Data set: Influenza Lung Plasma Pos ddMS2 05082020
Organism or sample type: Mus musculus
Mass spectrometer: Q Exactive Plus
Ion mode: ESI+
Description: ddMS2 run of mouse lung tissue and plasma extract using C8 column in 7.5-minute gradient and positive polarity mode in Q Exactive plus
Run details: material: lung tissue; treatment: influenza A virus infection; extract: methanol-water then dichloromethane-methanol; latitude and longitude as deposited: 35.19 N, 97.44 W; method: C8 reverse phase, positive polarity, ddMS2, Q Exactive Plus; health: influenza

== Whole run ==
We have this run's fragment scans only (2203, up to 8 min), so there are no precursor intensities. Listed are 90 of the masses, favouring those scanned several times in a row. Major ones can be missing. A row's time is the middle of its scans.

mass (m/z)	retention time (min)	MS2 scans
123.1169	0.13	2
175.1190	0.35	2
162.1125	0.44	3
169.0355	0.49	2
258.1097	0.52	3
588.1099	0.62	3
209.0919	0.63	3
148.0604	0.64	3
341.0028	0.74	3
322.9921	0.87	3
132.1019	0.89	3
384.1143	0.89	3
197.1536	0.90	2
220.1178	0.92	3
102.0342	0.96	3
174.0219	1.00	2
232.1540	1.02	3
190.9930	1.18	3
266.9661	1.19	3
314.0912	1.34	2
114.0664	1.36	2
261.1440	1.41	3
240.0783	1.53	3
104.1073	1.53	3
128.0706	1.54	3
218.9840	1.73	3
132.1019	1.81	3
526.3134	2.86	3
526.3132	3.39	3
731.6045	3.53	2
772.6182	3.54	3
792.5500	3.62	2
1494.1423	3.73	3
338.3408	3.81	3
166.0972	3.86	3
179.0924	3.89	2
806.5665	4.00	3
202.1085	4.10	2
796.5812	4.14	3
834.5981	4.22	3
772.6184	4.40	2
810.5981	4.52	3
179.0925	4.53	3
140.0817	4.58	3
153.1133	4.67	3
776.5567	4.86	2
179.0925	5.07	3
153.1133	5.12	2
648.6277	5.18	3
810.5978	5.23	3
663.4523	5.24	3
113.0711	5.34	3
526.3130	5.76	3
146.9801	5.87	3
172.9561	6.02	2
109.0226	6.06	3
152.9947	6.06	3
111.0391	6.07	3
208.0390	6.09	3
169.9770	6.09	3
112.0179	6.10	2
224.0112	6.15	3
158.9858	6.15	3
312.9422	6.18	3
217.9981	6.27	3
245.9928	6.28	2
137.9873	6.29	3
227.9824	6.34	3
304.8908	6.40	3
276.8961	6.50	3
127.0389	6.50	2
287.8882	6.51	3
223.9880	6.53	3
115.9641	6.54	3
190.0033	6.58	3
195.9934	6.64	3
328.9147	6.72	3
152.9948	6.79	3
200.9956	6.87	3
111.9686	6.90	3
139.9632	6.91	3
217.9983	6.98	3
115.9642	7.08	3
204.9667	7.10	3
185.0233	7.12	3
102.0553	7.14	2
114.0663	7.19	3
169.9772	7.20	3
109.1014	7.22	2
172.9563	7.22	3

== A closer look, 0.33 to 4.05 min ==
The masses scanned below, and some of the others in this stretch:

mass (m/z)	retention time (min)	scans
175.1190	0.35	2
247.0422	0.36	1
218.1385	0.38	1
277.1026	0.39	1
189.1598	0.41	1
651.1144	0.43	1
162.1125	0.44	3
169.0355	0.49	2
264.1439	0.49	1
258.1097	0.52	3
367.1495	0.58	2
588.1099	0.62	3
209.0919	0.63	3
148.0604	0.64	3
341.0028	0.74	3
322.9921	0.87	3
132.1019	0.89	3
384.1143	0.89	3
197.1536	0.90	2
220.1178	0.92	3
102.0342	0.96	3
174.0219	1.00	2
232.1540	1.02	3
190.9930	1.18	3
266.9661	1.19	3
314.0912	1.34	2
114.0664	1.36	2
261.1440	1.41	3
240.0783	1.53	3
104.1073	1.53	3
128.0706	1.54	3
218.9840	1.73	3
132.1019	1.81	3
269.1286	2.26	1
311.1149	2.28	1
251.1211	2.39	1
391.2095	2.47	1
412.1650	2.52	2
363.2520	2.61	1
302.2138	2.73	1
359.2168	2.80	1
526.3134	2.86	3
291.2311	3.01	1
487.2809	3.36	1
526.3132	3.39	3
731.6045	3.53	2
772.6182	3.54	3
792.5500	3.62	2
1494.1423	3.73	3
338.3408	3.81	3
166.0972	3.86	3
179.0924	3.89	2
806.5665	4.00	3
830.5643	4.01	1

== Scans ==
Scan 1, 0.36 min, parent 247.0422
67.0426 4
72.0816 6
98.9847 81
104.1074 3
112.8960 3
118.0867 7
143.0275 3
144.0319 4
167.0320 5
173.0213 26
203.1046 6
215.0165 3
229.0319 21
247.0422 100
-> Likely formula C7H12O8 ([M+Na]+, ion C7H12NaO8+). (p = 0.94).
Structure candidates for C7H12O8 [M+Na]+, most likely first:
- 2,3,5-trihydroxy-4-methoxyhexanedioic acid, COC(C(O)C(=O)O)C(O)C(O)C(=O)O: 6%
- 2,3,4-trihydroxy-5-methoxyhexanedioic acid, COC(C(=O)O)C(O)C(O)C(O)C(=O)O (in silico): 4%
- 3,4,5,6-tetrahydroxy-3-methoxyoxane-2-carboxylic acid, COC1(O)C(C(=O)O)OC(O)C(O)C1O: 4%
- none of these: 86%
Assigned peaks:
- 247.0422: precursor
- 229.0319: C7H10NaO7+ (H2O lost)
- 215.0165: C6H8NaO7+ (CH4O lost)
- 167.0320: C6H8NaO4+ (CH4O4 lost)

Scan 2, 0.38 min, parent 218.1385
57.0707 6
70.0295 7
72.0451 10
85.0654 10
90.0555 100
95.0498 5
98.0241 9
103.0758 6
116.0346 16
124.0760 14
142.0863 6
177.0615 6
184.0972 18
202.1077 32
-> Composition C10H20NO4+; not identified further. (p = 0.99).
Assigned peaks:
- 202.1077: C9H16NO4+ (CH4 lost)
- 184.0972: C9H14NO3+
- 142.0863: C7H12NO2+ (C3H8O2 lost)
- 124.0760: C7H10NO+
- 116.0346: C4H6NO3+ (C6H14O lost)
- 103.0758: C5H11O2+ (C5H9NO2 lost)
- 98.0241: C4H4NO2+
- 95.0498: C6H7O+
- 90.0555: C3H8NO2+ (C7H12O2 lost)
- 85.0654: C5H9O+ (C5H11NO3 lost)
- 72.0451: C3H6NO+ (C7H14O3 lost)
- 70.0295: C3H4NO+ (C7H16O3 lost)
- 57.0707: C4H9+ (C6H11NO4 lost)

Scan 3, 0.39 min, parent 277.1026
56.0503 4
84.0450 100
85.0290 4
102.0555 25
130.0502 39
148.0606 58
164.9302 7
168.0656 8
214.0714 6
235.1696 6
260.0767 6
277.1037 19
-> Level 2: .gamma.-Glutamyl-L-glutamic Acid | C10H16N2O7 | [M+H]+ | NC(CCC(=O)NC(CCC(=O)O)C(=O)O)C(=O)O.
Assigned peaks:
- 277.1037: precursor
- 260.0767: C10H14NO7+ (NH3 lost)
- 214.0714: C9H12NO5+ (CH5NO2 lost)
- 168.0656: C8H10NO3+ (C2H7NO4 lost)
- 148.0606: C5H10NO4+ (C5H7NO3 lost)
- 130.0502: C5H8NO3+ (C5H9NO4 lost)
- 102.0555: C4H8NO2+ (C6H9NO5 lost)
- 85.0290: C4H5O2+ (C6H12N2O5 lost)
- 84.0450: C4H6NO+ (C6H11NO6 lost)
- 56.0503: C3H6N+

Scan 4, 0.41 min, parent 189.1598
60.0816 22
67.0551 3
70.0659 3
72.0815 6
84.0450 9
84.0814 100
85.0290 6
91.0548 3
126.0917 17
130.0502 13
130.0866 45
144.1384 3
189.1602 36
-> Level 3: C9H20N2O2 | [M+H]+ | Nepsilon,nepsilon,nepsilon-trimethyllysine or isomer | C[N+](C)(C)CCCCC(N)C(=O)[O-].
Assigned peaks:
- 189.1602: precursor
- 144.1384: C8H18NO+ (CH3NO lost)
- 130.0866: C6H12NO2+ (C3H9N lost)
- 84.0814: C5H10N+ (C4H11NO2 lost)
- 67.0551: C5H7+
- 60.0816: C3H10N+ (C6H11NO2 lost)

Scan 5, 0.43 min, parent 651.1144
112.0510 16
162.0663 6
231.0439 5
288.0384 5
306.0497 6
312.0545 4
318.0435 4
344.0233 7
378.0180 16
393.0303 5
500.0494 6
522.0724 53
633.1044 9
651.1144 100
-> Best formula C23H17F3N10O10 as [M+H]+; not identified further.
Assigned peaks:
- 651.1144: precursor
- 633.1044: C23H16F3N10O9+ (H2O lost)
- 112.0510: C4H6N3O+

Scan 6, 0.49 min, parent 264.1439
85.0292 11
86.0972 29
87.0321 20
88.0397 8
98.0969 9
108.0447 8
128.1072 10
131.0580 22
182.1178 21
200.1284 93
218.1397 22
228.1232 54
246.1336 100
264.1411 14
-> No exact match. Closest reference: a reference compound, CC(C)CC(NC(C=O)C(O)C(O)C(O)CO)C(=O)O ([M+H]+ 294.1547), shifted by -30.0106 (-CH2O). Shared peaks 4, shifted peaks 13. So [M+H]+ of C11H21NO6. The formula is firmer than the structure.
Assigned peaks:
- 246.1336: C11H20NO5+ (H2O lost)
- 228.1232: C11H18NO4+ (2 H2O lost)
- 218.1397: C10H20NO4+ (CH2O2 lost)
- 200.1284: C10H18NO3+ (CH2O2 + H2O lost)
- 182.1178: C10H16NO2+
- 128.1072: C7H14NO+ (C4H8O5 lost)
- 98.0969: C6H12N+ (C5H10O6 lost)
- 88.0397: C3H6NO2+ (C8H16O4 lost)
- 86.0972: C5H12N+ (C6H10O6 lost)
- 85.0292: C4H5O2+ (C7H17NO4 lost)

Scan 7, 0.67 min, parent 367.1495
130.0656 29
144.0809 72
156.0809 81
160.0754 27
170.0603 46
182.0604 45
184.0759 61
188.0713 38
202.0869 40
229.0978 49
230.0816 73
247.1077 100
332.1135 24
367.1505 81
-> Level 4: C17H22N2O7 | [M+H]+.
Assigned peaks:
- 367.1505: precursor
- 332.1135: C17H18NO6+ (H2O + NH3 lost)
- 247.1077: C13H15N2O3+ (C4H8O4 lost)
- 230.0816: C13H12NO3+ (C4H11NO4 lost)
- 229.0978: C13H13N2O2+ (C4H10O5 lost)
- 202.0869: C12H12NO2+ (C5H11NO5 lost)
- 188.0713: C11H10NO2+ (C6H13NO5 lost)
- 184.0759: C12H10NO+ (C5H13NO6 lost)
- 182.0604: C12H8NO+
- 170.0603: C11H8NO+ (C6H15NO6 lost)
- 156.0809: C11H10N+
- 144.0809: C10H10N+
- 130.0656: C9H8N+

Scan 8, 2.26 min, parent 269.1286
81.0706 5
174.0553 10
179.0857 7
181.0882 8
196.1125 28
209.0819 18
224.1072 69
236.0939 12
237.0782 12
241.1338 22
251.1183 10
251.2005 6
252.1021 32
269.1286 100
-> The ion is best explained as C16H17N2O2+.
Assigned peaks:
- 269.1286: precursor
- 252.1021: C16H14NO2+ (NH3 lost)
- 251.1183: C16H15N2O+ (H2O lost)
- 241.1338: C15H17N2O+ (CO lost)
- 237.0782: C15H11NO2+•
- 224.1072: C15H14NO+ (CH3NO lost)
- 196.1125: C14H14N+ (C2H3NO2 lost)
- 179.0857: C14H11+ (C2H6N2O2 lost)
- 174.0553: C10H8NO2+ (C6H9N lost)
- 81.0706: C6H9+ (C10H8N2O2 lost)

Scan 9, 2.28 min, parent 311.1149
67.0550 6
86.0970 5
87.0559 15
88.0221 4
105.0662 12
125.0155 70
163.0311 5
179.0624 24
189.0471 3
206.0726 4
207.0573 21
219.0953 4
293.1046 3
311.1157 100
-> Composition C15H20ClN2O3+; not identified further. (p = 0.95).
Assigned peaks:
- 311.1157: precursor
- 219.0953: C14H16Cl+ (CH4N2O3 lost)
- 207.0573: C12H12ClO+ (C3H8N2O2 lost)
- 189.0471: C12H10Cl+ (C3H10N2O3 lost)
- 179.0624: C11H12Cl+ (C4H8N2O3 lost)
- 163.0311: C10H8Cl+ (C5H12N2O3 lost)
- 125.0155: C7H6Cl+ (C8H14N2O3 lost)
- 105.0662: C3H9N2O2+
- 87.0559: C3H7N2O+
- 86.0970: C5H12N+
- 67.0550: C5H7+

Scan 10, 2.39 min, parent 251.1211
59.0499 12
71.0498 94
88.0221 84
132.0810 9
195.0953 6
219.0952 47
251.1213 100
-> Formula C13H18N2OS ([M+H]+), rings plus double bonds: 6. No structure assigned.
Assigned peaks:
- 251.1213: precursor
- 219.0952: C12H15N2S+ (CH4O lost)
- 195.0953: C10H15N2S+ (C3H4O lost)
- 132.0810: C9H10N+ (C4H9NOS lost)
- 88.0221: C3H6NS+ (C10H13NO lost)
- 71.0498: C4H7O+ (C9H12N2S lost)
- 59.0499: C3H7O+ (C10H12N2S lost)

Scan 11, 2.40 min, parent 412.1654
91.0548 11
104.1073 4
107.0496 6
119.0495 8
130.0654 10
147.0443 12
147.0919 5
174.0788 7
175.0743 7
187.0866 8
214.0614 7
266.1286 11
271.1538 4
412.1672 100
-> Composition C25H22N3O3+; not identified further. (p = 0.99).
Assigned peaks:
- 412.1672: precursor
- 266.1286: C16H16N3O+ (C9H6O2 lost)
- 214.0614: C11H8N3O2+ (C14H14O lost)
- 187.0866: C11H11N2O+
- 175.0743: C9H9N3O+•
- 174.0788: C10H10N2O+•
- 147.0919: C9H11N2+
- 147.0443: C9H7O2+
- 130.0654: C9H8N+
- 119.0495: C8H7O+
- 107.0496: C7H7O+
- 91.0548: C7H7+

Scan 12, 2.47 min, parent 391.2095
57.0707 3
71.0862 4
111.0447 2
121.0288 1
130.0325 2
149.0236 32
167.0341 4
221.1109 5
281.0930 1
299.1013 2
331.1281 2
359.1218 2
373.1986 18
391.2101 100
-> Likely formula C20H32O6 ([M+Na]+, ion C20H32NaO6+). (p = 0.92).
Assigned peaks:
- 391.2101: precursor
- 373.1986: C20H30NaO5+ (H2O lost)
- 167.0341: C8H7O4+
- 149.0236: C8H5O3+
- 111.0447: C6H7O2+
- 71.0862: C5H11+
- 57.0707: C4H9+

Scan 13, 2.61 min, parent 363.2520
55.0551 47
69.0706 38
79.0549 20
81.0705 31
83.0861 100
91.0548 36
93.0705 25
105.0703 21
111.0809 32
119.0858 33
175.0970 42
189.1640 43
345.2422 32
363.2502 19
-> Composition C22H35O4+; not identified further. (p = 0.99).
Assigned peaks:
- 363.2502: precursor
- 345.2422: C22H33O3+ (H2O lost)
- 189.1640: C14H21+ (C8H14O4 lost)
- 175.0970: C8H15O4+ (C14H20 lost)
- 119.0858: C9H11+
- 111.0809: C7H11O+
- 105.0703: C8H9+
- 93.0705: C7H9+
- 91.0548: C7H7+
- 83.0861: C6H11+
- 81.0705: C6H9+
- 79.0549: C6H7+
- 69.0706: C5H9+
- 55.0551: C4H7+

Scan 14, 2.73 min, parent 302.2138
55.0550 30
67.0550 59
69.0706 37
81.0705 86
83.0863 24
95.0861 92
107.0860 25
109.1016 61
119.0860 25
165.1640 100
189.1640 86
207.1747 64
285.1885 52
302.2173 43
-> Ion formula probably C16H32NO2S+. (p = 0.81).
Assigned peaks:
- 302.2173: precursor
- 285.1885: C16H29O2S+ (NH3 lost)
- 207.1747: C14H23O+
- 189.1640: C14H21+
- 165.1640: C12H21+ (C4H11NO2S lost)
- 119.0860: C9H11+
- 109.1016: C8H13+ (C8H19NO2S lost)
- 107.0860: C8H11+
- 95.0861: C7H11+
- 83.0863: C6H11+
- 81.0705: C6H9+
- 69.0706: C5H9+
- 67.0550: C5H7+
- 55.0550: C4H7+

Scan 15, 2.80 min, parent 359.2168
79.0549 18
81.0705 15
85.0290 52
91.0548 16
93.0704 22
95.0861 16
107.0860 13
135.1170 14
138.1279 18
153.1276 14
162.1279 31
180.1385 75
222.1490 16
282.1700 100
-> Ion formula probably C17H31N2O6+. (p = 0.75).
Assigned peaks:
- 282.1700: C15H24NO4+ (C2H7NO2 lost)
- 222.1490: C13H20NO2+ (C4H11NO4 lost)
- 180.1385: C11H18NO+ (C6H13NO5 lost)
- 162.1279: C11H16N+ (C6H15NO6 lost)
- 153.1276: C10H17O+
- 138.1279: C9H16N+
- 135.1170: C10H15+
- 107.0860: C8H11+
- 95.0861: C7H11+
- 93.0704: C7H9+
- 91.0548: C7H7+
- 85.0290: C4H5O2+
- 81.0705: C6H9+
- 79.0549: C6H7+

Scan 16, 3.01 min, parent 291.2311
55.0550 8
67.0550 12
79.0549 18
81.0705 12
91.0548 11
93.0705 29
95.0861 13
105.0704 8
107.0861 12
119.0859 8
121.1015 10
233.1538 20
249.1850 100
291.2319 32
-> Composition C19H31O2+; not identified further. (p = 0.99).
Assigned peaks:
- 291.2319: precursor
- 249.1850: C16H25O2+ (C3H6 lost)
- 233.1538: C15H21O2+ (C4H10 lost)
- 121.1015: C9H13+ (C10H18O2 lost)
- 119.0859: C9H11+ (C10H20O2 lost)
- 107.0861: C8H11+ (C11H20O2 lost)
- 105.0704: C8H9+ (C11H22O2 lost)
- 95.0861: C7H11+ (C12H20O2 lost)
- 93.0705: C7H9+ (C12H22O2 lost)
- 91.0548: C7H7+
- 81.0705: C6H9+
- 79.0549: C6H7+
- 67.0550: C5H7+
- 55.0550: C4H7+

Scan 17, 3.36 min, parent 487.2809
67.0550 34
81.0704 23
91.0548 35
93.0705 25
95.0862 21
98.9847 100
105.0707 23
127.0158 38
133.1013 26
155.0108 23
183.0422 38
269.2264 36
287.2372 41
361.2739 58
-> Likely formula C25H43O7P ([M+H]+, ion C25H44O7P+). (p = 0.98).
Structure candidates for C25H43O7P [M+H]+, most likely first:
- CCCCCC=CCC=CCC=CCC=CCCCC(=O)OCC(O)COP(=O)(O)OCC (in silico): 17%
- CCCCCC=CCC=CCC=CCC=CCCCC(=O)OC(CO)COP(=O)(O)OCC (in silico): 4%
- none of these: 79%
Assigned peaks:
- 361.2739: C23H37O3+ (C2H7O4P lost)
- 287.2372: C20H31O+
- 269.2264: C20H29+
- 183.0422: C5H12O5P+
- 155.0108: C3H8O5P+
- 133.1013: C10H13+
- 127.0158: C2H8O4P+
- 105.0707: C8H9+
- 98.9847: H4O4P+
- 95.0862: C7H11+
- 93.0705: C7H9+
- 91.0548: C7H7+
- 81.0704: C6H9+
- 67.0550: C5H7+

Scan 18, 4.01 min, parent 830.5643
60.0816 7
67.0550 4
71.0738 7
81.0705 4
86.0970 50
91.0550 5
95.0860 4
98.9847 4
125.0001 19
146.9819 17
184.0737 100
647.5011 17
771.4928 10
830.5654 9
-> Composition C46H82NNaO8P+; not identified further. (p = 0.92).
Assigned peaks:
- 830.5654: precursor
- 771.4928: C43H73NaO8P+ (C3H9N lost)
- 146.9819: C2H5NaO4P+
- 91.0550: C7H7+
- 86.0970: C5H12N+
- 67.0550: C5H7+
- 60.0816: C3H10N+

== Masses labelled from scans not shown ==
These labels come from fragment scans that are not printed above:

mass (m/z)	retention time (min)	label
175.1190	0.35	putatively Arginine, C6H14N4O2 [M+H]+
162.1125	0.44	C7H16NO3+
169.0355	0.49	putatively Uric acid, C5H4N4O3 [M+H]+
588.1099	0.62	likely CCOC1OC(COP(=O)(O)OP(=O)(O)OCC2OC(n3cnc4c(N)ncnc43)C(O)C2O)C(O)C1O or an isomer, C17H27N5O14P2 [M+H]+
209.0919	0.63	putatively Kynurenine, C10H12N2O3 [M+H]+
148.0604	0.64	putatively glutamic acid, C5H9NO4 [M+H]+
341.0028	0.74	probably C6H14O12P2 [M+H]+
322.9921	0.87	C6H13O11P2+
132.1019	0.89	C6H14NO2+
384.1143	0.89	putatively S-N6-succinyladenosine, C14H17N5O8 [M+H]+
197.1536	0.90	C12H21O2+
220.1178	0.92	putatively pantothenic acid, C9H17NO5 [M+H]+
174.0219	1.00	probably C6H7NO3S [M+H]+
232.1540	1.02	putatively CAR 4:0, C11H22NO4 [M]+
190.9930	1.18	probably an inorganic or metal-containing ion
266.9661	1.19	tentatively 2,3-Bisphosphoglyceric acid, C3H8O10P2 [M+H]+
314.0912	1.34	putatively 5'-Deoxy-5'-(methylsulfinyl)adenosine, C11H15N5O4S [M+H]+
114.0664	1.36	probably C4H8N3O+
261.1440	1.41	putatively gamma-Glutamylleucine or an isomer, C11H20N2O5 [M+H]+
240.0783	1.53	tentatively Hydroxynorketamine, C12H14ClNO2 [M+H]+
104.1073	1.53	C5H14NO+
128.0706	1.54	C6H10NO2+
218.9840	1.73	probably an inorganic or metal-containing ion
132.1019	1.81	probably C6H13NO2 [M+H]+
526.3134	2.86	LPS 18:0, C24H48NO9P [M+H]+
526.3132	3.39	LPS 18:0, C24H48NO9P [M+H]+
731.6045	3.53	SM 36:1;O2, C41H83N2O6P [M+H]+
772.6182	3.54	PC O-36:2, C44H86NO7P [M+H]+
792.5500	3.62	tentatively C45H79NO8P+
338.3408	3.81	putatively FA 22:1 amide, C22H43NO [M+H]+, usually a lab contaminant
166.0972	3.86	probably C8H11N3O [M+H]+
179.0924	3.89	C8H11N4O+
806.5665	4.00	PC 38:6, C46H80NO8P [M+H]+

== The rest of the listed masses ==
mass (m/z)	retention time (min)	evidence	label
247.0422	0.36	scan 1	probably C7H12O8 [M+Na]+
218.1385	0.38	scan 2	C10H20NO4+
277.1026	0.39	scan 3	putatively .gamma.-Glutamyl-L-glutamic Acid, C10H16N2O7 [M+H]+
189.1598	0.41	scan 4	tentatively Nepsilon,nepsilon,nepsilon-trimethyllysine or an isomer, C9H20N2O2 [M+H]+
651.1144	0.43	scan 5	probably C23H17F3N10O10 [M+H]+
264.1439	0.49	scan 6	probably C11H21NO6 [M+H]+
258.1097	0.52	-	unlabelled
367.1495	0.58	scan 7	probably C17H22N2O7 [M+H]+
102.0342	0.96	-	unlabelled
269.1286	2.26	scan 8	C16H17N2O2+
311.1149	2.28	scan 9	C15H20ClN2O3+
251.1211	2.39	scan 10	probably C13H18N2OS [M+H]+
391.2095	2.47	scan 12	probably C20H32O6 [M+Na]+
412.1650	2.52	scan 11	C25H22N3O3+
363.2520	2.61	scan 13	C22H35O4+
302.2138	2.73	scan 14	tentatively C16H32NO2S+
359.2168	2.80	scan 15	tentatively C17H31N2O6+
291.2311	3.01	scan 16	C19H31O2+
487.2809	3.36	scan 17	probably C25H43O7P [M+H]+
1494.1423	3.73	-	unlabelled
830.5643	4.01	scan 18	C46H82NNaO8P+